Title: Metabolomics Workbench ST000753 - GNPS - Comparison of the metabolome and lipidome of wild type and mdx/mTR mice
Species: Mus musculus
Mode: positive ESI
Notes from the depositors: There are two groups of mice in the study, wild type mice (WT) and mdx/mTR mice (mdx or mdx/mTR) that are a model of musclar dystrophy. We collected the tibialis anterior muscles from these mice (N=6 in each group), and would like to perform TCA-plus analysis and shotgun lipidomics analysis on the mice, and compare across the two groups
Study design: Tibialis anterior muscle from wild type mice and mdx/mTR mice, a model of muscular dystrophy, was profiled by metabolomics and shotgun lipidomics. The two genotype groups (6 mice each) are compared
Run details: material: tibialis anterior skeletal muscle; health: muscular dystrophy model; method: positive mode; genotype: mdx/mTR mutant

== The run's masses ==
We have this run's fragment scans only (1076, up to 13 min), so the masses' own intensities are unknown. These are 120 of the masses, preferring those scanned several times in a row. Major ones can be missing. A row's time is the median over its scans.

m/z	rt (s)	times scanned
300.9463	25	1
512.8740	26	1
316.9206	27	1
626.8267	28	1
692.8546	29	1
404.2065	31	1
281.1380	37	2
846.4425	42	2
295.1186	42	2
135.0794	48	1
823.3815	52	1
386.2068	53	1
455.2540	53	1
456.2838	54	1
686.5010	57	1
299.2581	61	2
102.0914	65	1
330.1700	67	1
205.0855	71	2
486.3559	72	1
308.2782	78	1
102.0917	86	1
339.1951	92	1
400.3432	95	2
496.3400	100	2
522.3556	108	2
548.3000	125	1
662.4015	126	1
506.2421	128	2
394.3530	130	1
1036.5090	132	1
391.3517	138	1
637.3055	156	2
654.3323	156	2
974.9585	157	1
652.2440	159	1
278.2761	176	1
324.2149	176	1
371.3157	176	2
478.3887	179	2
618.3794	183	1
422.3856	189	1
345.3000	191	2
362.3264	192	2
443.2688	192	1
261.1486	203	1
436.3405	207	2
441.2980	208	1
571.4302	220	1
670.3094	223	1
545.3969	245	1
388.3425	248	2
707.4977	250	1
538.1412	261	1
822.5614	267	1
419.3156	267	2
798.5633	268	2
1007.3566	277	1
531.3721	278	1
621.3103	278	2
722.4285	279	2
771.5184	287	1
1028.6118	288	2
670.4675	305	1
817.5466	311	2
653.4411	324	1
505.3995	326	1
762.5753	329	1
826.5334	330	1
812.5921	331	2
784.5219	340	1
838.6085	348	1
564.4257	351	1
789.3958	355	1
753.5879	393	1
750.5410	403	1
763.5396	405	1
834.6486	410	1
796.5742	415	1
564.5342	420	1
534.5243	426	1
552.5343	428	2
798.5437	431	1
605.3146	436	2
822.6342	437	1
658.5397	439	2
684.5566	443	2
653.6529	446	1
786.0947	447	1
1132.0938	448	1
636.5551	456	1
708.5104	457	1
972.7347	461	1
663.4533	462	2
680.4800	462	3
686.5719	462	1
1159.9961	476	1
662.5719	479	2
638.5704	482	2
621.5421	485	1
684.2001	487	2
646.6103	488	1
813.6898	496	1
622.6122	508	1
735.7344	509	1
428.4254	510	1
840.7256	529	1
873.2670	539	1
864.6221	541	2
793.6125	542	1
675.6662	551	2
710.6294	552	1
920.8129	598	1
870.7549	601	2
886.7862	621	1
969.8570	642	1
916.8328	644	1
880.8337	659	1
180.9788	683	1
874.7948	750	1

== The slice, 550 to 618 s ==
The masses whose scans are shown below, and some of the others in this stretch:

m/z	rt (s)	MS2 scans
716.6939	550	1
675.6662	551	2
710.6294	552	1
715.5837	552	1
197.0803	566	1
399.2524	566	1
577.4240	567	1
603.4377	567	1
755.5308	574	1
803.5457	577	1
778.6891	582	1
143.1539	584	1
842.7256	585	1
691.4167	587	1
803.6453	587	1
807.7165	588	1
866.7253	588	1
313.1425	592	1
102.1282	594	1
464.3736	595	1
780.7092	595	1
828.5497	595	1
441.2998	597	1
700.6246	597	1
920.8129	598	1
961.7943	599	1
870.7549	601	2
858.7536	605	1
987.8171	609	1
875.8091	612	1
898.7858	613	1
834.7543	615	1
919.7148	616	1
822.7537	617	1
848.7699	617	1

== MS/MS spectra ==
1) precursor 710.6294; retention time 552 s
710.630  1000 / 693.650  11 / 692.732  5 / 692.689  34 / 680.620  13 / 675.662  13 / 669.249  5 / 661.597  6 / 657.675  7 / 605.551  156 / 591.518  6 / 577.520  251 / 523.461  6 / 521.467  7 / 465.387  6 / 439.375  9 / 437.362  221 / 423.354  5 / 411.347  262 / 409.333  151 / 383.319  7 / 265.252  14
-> Lipid: TG 40:1 (C43H80O6, [M+NH4]+).
Peak assignments:
m/z 265.252 C18H33O+
m/z 409.333 C25H45O4+
m/z 411.347 C25H47O4+
m/z 437.362 C27H49O4+
m/z 577.520 C37H69O4+
m/z 605.551 C39H73O4+
m/z 680.620 C42H82NO5+
m/z 710.630 C43H84NO6+ precursor

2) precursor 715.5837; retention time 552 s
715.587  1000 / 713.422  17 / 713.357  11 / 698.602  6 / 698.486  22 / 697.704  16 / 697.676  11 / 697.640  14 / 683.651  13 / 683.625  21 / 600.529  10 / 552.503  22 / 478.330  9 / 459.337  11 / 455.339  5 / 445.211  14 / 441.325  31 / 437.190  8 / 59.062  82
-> Elutes with scan 1, and the two masses fit one molecule, C43H80O6, as [M+NH4]+ there and [M+Na]+ here. That would make the ion C43H80NaO6+.

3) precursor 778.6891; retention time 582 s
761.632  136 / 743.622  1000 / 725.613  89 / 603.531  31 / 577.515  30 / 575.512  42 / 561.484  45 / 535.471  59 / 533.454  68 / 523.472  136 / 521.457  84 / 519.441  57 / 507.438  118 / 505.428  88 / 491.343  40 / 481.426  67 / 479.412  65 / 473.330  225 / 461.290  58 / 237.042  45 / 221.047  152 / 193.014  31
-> Ion formula C48H92NO6+; adduct and structure open.

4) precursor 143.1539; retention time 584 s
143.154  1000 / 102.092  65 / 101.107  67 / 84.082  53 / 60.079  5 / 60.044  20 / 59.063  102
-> Best ion formula, uncertain: C8H19N2+. The call may need more than this one scan.

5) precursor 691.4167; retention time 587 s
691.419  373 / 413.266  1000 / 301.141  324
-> Best ion formula, uncertain: C40H60NaO8+. A better scan would help confirm this. (p = 0.84).
Peak assignments:
m/z 301.141 C16H22NaO4+
m/z 691.419 C40H60NaO8+ precursor

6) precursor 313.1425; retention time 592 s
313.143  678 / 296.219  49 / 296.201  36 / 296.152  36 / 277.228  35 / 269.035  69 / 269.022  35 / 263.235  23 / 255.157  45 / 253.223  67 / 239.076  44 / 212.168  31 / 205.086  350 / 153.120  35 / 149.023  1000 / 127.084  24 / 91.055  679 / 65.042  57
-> Ranked ion formulas (unconfirmed): C19H21O4+, score 0.63. Top candidate: [M+H]+ of C19H20O4. Under C19H21O4+: peaks explained: 205.086 C12H13O3+, 149.023 C8H5O3+, 91.055 C7H7+.

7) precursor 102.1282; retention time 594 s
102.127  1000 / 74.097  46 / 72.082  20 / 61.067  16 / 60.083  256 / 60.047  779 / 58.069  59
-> Best ion formula, uncertain: C6H16N+.

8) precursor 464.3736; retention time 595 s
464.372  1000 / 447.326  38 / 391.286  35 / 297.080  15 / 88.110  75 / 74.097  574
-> Best ion formula, uncertain: C28H50NO4+. (p = 0.76).
Peak assignments:
m/z 74.097 C4H12N+
m/z 391.286 C24H39O4+
m/z 464.372 C28H50NO4+ precursor

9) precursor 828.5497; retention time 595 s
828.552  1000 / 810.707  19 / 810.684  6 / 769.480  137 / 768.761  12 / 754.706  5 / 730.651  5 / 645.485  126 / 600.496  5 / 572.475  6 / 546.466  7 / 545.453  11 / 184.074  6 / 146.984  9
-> Likely formula C46H80NO8P ([M+Na]+, ion C46H80NNaO8P+). (p = 0.89).
Peak assignments:
m/z 146.984 C4H4O4P+
m/z 572.475 C31H68NNaO4P+
m/z 769.480 C43H71NaO8P+
m/z 828.552 C46H80NNaO8P+ precursor

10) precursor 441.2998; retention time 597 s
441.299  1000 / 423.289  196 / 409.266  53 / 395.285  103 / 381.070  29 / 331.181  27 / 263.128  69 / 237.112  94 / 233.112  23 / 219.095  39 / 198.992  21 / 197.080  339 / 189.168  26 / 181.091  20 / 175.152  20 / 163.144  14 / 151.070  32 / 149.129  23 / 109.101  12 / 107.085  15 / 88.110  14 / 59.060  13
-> Best ion formula, uncertain: C28H41O4+. (p = 0.54).
Peak assignments:
m/z 107.085 C8H11+
m/z 197.080 C10H13O4+
m/z 237.112 C13H17O4+
m/z 263.128 C15H19O4+
m/z 423.289 C28H39O3+
m/z 441.299 C28H41O4+ precursor

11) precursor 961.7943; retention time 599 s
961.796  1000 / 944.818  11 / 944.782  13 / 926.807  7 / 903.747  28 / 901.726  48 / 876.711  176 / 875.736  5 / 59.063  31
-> Best ion formula, uncertain: C61H105N2O6+. This ion alone may not settle the call. (p = 0.79).
Peak assignments:
m/z 876.711 C56H94NO6+
m/z 901.726 C59H97O6+
m/z 903.747 C59H99O6+
m/z 961.796 C61H105N2O6+ precursor

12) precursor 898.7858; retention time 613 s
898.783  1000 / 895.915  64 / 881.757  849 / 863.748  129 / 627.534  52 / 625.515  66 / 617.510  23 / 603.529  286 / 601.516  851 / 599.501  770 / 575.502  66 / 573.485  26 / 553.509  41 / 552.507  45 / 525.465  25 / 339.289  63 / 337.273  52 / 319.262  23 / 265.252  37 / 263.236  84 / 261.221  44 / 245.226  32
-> triacylglycerol; TG 54:5; C57H100O6; [M+NH4]+. Only the total of carbons and double bonds is known.
Peak assignments:
m/z 261.221 C18H29O+
m/z 263.236 C18H31O+
m/z 265.252 C18H33O+
m/z 337.273 C21H37O3+
m/z 339.289 C21H39O3+
m/z 575.502 C37H67O4+
m/z 599.501 C39H67O4+
m/z 601.516 C39H69O4+
m/z 625.515 C41H69O4+
m/z 627.534 C41H71O4+
m/z 863.748 C57H99O5+
m/z 881.757 C57H101O6+
m/z 898.783 C57H104NO6+ precursor

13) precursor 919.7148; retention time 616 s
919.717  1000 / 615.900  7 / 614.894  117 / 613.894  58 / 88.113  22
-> Appears at about the same time as scan 12, and together they fit one molecule, C57H100O6, as [M+NH4]+ there and [M+K]+ here. So this ion is probably C57H100KO6+.

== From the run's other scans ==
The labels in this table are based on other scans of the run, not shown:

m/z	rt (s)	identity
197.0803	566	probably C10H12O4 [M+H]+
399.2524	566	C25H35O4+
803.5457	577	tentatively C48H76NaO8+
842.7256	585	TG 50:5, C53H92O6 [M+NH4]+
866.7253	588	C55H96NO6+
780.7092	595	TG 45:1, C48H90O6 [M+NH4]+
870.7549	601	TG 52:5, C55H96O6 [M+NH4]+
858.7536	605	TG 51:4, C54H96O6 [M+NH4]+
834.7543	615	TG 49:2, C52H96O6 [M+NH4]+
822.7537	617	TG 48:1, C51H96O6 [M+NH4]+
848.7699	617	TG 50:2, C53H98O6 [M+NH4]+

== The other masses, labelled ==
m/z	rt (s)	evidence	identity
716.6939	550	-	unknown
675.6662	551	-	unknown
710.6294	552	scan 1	TG 40:1, C43H80O6 [M+NH4]+
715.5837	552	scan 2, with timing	probably [M+Na]+ of the molecule that gives 710.6294 (TG 40:1)
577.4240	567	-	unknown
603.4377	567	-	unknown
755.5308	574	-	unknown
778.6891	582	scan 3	probably C48H92NO6+
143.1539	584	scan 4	tentatively C8H19N2+
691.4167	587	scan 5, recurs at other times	tentatively C40H60NaO8+ (perhaps background, or a peak's tail)
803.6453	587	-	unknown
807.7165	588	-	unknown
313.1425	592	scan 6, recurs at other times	unknown (perhaps background, or a peak's tail)
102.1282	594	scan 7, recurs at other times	tentatively C6H16N+ (perhaps background, or a peak's tail)
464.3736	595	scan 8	tentatively C28H50NO4+
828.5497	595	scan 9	probably C46H80NO8P [M+Na]+
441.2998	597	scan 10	tentatively C28H41O4+
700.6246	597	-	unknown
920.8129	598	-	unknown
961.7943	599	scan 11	tentatively C61H105N2O6+
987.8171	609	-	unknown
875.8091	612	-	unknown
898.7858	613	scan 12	TG 54:5, C57H100O6 [M+NH4]+
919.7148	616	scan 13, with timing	probably [M+K]+ of the molecule that gives 898.7858 (TG 54:5)

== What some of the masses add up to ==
- At 552 s, 2 masses probably come from one molecule, TG 40:1 (C43H80O6): 710.6294 [M+NH4]+ and 715.5837 [M+Na]+.
- At 613 s, 2 masses probably come from one molecule, TG 54:5 (C57H100O6): 898.7858 [M+NH4]+ and 919.7148 [M+K]+.